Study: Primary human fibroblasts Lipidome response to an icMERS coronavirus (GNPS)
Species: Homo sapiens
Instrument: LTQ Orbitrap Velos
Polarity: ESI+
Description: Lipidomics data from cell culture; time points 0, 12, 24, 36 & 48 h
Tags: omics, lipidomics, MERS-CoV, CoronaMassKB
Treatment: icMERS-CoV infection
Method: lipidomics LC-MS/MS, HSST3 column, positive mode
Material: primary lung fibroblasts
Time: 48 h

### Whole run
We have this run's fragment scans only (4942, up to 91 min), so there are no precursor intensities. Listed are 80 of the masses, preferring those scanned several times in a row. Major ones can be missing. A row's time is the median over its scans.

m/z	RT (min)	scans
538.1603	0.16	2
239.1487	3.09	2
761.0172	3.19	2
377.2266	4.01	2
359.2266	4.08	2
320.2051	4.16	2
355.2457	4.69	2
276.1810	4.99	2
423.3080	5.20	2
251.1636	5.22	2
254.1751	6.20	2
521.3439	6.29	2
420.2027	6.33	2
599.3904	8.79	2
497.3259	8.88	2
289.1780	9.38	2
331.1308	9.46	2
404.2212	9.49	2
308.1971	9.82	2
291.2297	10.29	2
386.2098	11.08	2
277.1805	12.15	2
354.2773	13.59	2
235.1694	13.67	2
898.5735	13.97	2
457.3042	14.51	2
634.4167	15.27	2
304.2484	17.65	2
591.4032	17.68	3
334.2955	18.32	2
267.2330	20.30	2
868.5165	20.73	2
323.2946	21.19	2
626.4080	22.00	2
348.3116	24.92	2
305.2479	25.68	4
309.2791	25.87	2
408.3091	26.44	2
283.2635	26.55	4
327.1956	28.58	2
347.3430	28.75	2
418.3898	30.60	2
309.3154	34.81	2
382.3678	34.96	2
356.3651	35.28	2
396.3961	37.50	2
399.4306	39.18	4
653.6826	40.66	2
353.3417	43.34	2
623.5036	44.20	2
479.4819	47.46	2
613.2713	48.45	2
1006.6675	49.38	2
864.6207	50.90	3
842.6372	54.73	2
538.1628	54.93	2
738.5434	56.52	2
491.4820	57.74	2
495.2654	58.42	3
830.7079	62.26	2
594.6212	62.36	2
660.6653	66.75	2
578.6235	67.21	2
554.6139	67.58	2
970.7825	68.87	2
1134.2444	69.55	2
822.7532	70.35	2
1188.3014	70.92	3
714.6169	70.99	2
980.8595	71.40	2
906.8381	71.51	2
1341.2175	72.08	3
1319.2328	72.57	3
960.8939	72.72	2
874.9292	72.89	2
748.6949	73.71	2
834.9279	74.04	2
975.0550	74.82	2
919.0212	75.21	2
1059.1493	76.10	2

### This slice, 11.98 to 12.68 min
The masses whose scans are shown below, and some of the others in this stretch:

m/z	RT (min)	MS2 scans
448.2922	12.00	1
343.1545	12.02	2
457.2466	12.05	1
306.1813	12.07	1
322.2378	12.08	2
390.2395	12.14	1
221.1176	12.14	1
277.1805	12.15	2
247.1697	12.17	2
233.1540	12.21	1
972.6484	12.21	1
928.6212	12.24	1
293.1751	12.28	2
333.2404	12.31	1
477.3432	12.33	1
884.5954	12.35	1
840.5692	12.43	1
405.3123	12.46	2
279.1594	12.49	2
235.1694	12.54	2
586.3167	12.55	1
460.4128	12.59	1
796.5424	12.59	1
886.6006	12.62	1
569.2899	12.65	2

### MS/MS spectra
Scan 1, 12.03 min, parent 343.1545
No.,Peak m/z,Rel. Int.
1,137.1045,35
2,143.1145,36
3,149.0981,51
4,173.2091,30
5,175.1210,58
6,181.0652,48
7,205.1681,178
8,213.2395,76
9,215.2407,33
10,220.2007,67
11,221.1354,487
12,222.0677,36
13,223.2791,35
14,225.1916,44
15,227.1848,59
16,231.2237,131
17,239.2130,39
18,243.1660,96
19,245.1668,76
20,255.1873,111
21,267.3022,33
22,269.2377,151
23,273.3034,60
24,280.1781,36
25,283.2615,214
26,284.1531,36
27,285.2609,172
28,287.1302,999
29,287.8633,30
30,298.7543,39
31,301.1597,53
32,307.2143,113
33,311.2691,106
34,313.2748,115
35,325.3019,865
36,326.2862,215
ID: Tentative composition C20H23O5+. Much of the strong signal is not assigned to this ion.

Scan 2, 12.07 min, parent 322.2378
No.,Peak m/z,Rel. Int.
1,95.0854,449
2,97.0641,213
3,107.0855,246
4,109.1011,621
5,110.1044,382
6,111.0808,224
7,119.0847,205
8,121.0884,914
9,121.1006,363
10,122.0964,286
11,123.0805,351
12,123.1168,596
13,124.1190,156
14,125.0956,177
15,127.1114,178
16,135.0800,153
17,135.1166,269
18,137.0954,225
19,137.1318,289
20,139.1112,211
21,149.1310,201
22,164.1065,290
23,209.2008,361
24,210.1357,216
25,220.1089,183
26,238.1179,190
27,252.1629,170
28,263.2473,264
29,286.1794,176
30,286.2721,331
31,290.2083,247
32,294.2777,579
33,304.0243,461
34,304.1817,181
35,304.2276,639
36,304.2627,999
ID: Neutral losses: H2O to 304.2276. Small ions: 137.1318 C10H17+, 123.1168 C9H15+, 121.1006 C9H13+, 109.1011 C8H13+, 95.0854 C7H11+. No formula scored well. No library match.

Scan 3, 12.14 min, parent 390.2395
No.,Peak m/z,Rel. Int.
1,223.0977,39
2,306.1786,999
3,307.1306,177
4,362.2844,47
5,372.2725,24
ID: Tentative composition C21H32N3O4+. A better scan would help confirm this.

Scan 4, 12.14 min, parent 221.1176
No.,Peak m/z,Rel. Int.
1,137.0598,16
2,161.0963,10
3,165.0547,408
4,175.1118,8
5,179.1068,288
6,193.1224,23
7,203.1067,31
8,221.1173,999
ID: The ion is C13H17O3+. (p = 1.00)

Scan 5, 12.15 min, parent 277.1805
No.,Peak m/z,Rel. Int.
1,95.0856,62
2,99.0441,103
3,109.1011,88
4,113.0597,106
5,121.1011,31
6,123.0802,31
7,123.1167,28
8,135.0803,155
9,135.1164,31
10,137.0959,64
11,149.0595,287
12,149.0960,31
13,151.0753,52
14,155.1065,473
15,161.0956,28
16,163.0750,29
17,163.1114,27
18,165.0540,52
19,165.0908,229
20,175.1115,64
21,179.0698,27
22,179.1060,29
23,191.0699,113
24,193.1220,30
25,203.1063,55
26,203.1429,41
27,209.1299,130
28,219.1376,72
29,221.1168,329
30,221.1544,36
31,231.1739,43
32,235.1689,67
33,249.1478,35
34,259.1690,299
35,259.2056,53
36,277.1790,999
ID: Fragment formulas: 259.1690 C17H23O2+, 221.1168 C13H17O3+, 165.0908 C10H13O2+, 155.1065 C9H15O2+, 149.0595 C9H9O2+, 135.0803 C9H11O+. The ion is C17H25O3+. (p = 0.98)

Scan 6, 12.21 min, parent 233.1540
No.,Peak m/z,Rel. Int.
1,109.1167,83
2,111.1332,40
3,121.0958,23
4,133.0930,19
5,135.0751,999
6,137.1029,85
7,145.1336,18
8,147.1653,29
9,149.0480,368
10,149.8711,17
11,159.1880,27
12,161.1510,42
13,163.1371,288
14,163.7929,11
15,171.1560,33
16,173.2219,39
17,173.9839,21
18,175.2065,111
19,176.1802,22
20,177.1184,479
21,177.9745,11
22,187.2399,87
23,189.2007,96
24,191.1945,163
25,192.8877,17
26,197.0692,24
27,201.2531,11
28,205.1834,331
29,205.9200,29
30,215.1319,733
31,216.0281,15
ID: Tentative composition C15H21O2+. A better scan would help confirm this. Much of the strong signal is not assigned to this ion.

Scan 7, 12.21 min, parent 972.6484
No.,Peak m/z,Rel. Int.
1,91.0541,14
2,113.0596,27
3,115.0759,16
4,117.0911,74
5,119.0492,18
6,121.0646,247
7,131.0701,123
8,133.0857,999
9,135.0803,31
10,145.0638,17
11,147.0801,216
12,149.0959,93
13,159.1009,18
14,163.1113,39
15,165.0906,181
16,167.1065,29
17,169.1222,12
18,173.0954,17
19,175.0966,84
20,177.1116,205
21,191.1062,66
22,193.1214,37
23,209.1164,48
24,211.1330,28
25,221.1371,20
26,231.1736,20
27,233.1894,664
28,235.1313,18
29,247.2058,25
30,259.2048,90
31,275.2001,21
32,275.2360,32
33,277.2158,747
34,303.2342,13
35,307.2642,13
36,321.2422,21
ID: Assigned product ions: 277.2158 C18H29O2+, 233.1894 C16H25O+, 133.0857 C6H13O3+, 121.0646 C8H9O+. Likely formula C48H90O18 ([M+NH4]+, ion C48H94NO18+). (p = 0.71).
Candidates for C48H90O18 [M+NH4]+, with the chance of each:
CC(C)(C)CC(C)(C)c1ccc(OCCOCCOCCOCCOCCOCCOCCOCCOCCOCCOCCOCCOCCOCCOCCOCCOCCO)cc1 0.20
CCCCCCCCc1ccc(OCCOCCOCCOCCOCCOCCOCCOCCOCCOCCOCCOCCOCCOCCOCCOCCOCCO)cc1 0.18
something else 0.62

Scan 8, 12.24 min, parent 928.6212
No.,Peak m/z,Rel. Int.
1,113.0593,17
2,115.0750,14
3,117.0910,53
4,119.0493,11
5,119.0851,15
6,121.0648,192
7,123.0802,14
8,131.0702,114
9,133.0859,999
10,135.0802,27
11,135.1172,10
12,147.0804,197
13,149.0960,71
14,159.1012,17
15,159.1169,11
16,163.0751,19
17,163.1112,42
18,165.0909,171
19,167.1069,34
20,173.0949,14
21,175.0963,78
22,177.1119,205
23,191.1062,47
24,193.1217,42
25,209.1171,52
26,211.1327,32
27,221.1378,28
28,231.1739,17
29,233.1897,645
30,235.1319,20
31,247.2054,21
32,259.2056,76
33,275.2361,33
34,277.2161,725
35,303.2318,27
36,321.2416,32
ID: Assigned ions: 277.2161 C18H29O2+, 233.1897 C16H25O+, 177.1119 C8H17O4+, 133.0859 C6H13O3+. Likely formula C46H86O17 ([M+NH4]+, ion C46H90NO17+). (p = 0.76).
Candidates for C46H86O17 [M+NH4]+, with the chance of each:
CC(C)(C)CC(C)(C)c1ccc(OCCOCCOCCOCCOCCOCCOCCOCCOCCOCCOCCOCCOCCOCCOCCOCCO)cc1 0.27
CCCCCCCCc1ccc(OCCOCCOCCOCCOCCOCCOCCOCCOCCOCCOCCOCCOCCOCCOCCOCCO)cc1 0.13
something else 0.60

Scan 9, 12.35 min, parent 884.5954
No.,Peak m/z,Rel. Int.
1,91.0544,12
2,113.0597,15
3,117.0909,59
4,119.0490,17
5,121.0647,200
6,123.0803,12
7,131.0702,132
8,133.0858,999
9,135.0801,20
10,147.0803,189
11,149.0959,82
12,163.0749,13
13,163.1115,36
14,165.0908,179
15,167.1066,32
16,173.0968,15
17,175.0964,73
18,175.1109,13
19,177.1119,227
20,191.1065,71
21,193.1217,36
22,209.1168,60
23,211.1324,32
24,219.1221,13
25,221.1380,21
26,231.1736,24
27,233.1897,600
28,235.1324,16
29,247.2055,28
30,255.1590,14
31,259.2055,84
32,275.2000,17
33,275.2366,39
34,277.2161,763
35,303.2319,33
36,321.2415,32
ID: Assigned product ions: 277.2161 C18H29O2+, 233.1897 C16H25O+, 177.1119 C8H17O4+, 133.0858 C6H13O3+. Likely formula C44H82O16 ([M+NH4]+, ion C44H86NO16+). (p = 0.72).
Candidates for C44H82O16 [M+NH4]+, with the chance of each:
CC(C)(C)CC(C)(C)c1ccc(OCCOCCOCCOCCOCCOCCOCCOCCOCCOCCOCCOCCOCCOCCOCCO)cc1 0.31
CCCCCCCCc1ccc(OCCOCCOCCOCCOCCOCCOCCOCCOCCOCCOCCOCCOCCOCCOCCO)cc1 0.12
something else 0.57

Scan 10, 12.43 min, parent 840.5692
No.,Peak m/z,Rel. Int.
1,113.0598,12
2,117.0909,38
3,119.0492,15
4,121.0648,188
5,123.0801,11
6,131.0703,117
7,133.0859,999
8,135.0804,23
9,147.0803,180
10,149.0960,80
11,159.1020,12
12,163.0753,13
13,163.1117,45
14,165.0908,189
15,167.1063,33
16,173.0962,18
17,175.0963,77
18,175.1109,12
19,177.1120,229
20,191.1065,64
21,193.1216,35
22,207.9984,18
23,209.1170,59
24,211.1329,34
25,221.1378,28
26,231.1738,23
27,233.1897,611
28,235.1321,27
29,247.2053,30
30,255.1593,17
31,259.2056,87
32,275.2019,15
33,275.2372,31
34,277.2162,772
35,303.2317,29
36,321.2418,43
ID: Assigned ions: 277.2162 C18H29O2+, 233.1897 C16H25O+, 133.0859 C6H13O3+. Tentatively Triton X-100.14, CC(C)(C)CC(C)(C)c1ccc(OCCOCCOCCOCCOCCOCCOCCOCCOCCOCCOCCOCCOCCOCCO)cc1 or a related isomer (C42H78O15, [M+NH4]+). (p = 0.51).
Candidates for C42H78O15 [M+NH4]+, with the chance of each:
Triton X-100.14, CC(C)(C)CC(C)(C)c1ccc(OCCOCCOCCOCCOCCOCCOCCOCCOCCOCCOCCOCCOCCOCCO)cc1 0.35
CCCCCCCCc1ccc(OCCOCCOCCOCCOCCOCCOCCOCCOCCOCCOCCOCCOCCOCCO)cc1 0.15
something else 0.50

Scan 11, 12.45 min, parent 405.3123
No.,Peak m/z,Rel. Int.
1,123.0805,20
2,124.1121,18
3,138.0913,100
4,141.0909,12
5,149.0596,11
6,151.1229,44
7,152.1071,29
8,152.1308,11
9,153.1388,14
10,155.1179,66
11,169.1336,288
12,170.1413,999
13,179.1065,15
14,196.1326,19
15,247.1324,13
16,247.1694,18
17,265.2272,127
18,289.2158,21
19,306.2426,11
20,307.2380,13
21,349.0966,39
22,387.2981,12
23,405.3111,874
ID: Candidate ion formulas, none certain: C24H41N2O3+ 0.82. Top candidate: [M+H]+ of C24H40N2O3. Under C24H41N2O3+: assigned product ions: 265.2272 C16H29N2O+, 169.1336 C9H17N2O+. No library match.

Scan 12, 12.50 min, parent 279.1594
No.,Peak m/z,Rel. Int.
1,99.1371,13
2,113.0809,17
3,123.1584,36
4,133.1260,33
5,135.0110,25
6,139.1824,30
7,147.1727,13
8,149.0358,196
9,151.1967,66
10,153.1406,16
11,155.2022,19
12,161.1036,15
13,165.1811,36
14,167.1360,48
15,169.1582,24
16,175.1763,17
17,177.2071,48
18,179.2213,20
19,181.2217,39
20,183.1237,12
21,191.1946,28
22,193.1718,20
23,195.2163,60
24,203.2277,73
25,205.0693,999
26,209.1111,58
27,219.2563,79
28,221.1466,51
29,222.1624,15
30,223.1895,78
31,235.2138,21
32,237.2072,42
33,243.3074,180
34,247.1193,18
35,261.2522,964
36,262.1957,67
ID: The ion is C16H23O4+. A better scan would help confirm this. Much of the strong signal is not assigned to this ion.

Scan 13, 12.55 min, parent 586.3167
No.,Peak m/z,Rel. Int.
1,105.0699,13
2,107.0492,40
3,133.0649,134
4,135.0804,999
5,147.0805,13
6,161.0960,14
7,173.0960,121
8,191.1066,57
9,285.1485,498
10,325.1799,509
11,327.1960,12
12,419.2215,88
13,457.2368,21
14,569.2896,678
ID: Neutral losses: NH3 to 569.2896. Peaks explained: 569.2896 C36H41O6+, 135.0804 C9H11O+. Tentatively CC(C)(c1ccc(O)cc1)c1ccc(OCC(O)COc2ccc(C(C)(C)c3ccc(OCC4CO4)cc3)cc2)cc1 or a related isomer (C36H40O6, [M+NH4]+). (p = 0.50).
Candidates for C36H40O6 [M+NH4]+, with the chance of each:
CC(C)(c1ccc(O)cc1)c1ccc(OCC(O)COc2ccc(C(C)(C)c3ccc(OCC4CO4)cc3)cc2)cc1 0.22
CC1(C)c2ccc(cc2)OCC(O)COc2ccc(cc2)C(C)(C)c2ccc(cc2)OCC(O)COc2ccc1cc2 0.22
something else 0.56

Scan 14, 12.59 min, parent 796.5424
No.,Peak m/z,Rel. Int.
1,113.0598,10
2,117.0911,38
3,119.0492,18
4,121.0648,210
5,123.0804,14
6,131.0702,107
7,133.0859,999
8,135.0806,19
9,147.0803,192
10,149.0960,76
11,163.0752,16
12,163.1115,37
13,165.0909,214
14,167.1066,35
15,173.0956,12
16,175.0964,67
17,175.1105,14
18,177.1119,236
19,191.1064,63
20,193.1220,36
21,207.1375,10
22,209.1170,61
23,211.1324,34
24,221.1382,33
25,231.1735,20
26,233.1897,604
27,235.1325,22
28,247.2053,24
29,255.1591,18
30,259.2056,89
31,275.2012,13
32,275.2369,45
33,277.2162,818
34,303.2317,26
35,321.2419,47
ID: Peaks explained: 277.2162 C18H29O2+, 233.1897 C16H25O+, 133.0859 C6H13O3+. Tentatively Triton X-100.13, CC(C)(C)CC(C)(C)c1ccc(OCCOCCOCCOCCOCCOCCOCCOCCOCCOCCOCCOCCOCCO)cc1 or a related isomer (C40H74O14, [M+NH4]+). (p = 0.51).
Candidates for C40H74O14 [M+NH4]+, with the chance of each:
Triton X-100.13, CC(C)(C)CC(C)(C)c1ccc(OCCOCCOCCOCCOCCOCCOCCOCCOCCOCCOCCOCCOCCO)cc1 0.36
CCCCCCCCc1ccc(OCCOCCOCCOCCOCCOCCOCCOCCOCCOCCOCCOCCOCCO)cc1 0.13
something else 0.51

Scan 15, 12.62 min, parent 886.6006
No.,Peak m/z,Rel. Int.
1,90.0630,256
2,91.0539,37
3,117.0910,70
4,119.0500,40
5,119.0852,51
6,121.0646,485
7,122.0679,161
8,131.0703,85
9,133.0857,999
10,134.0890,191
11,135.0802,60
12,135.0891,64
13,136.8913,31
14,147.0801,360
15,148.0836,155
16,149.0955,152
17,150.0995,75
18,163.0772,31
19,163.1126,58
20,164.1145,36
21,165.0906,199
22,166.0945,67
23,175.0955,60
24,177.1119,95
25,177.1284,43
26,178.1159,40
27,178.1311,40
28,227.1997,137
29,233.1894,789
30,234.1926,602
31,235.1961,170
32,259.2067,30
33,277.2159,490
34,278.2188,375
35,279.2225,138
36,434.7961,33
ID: Small ions: 163.1126 C11H15O+, 119.0852 C9H11+. No formula scored well. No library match.

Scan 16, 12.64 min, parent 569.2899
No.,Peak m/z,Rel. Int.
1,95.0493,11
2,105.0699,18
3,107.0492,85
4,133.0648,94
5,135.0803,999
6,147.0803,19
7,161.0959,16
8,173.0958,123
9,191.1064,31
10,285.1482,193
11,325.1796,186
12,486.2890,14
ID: Fragment formulas: 325.1796 C21H25O3+, 285.1482 C18H21O3+, 173.0958 C12H13O+, 135.0803 C9H11O+, 133.0648 C9H9O+, 107.0492 C7H7O+. Tentatively CC(C)(c1ccc(O)cc1)c1ccc(OCC(O)COc2ccc(C(C)(C)c3ccc(OCC4CO4)cc3)cc2)cc1 or a related isomer (C36H40O6, [M+H]+). (p = 0.51)

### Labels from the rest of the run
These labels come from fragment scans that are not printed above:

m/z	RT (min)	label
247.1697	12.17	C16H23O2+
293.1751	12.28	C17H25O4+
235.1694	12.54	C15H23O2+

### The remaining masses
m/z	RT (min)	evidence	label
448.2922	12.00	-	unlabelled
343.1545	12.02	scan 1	tentatively C20H23O5+ (the spectrum may be mixed)
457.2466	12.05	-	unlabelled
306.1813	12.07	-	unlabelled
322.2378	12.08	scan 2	unlabelled
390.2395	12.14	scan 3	tentatively C21H32N3O4+
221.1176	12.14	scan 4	C13H17O3+
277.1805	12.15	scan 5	C17H25O3+
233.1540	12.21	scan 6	tentatively C15H21O2+ (the spectrum may be mixed)
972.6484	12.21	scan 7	probably C48H90O18 [M+NH4]+
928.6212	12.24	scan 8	probably C46H86O17 [M+NH4]+
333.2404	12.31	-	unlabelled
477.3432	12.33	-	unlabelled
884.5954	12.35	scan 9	probably C44H82O16 [M+NH4]+
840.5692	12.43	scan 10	tentatively Triton X-100.14 or an isomer, C42H78O15 [M+NH4]+, usually a lab contaminant
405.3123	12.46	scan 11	unlabelled
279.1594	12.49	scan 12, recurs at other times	probably C16H23O4+ (the spectrum may be mixed) (perhaps background, or a peak's tail)
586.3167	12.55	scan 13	tentatively CC(C)(c1ccc(O)cc1)c1ccc(OCC(O)COc2ccc(C(C)(C)c3ccc(OCC4CO4)cc3)cc2)cc1 or an isomer, C36H40O6 [M+NH4]+, usually a lab contaminant
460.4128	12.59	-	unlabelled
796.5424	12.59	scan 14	tentatively Triton X-100.13 or an isomer, C40H74O14 [M+NH4]+, usually a lab contaminant
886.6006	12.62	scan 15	unlabelled
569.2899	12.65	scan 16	tentatively CC(C)(c1ccc(O)cc1)c1ccc(OCC(O)COc2ccc(C(C)(C)c3ccc(OCC4CO4)cc3)cc2)cc1 or an isomer, C36H40O6 [M+H]+, usually a lab contaminant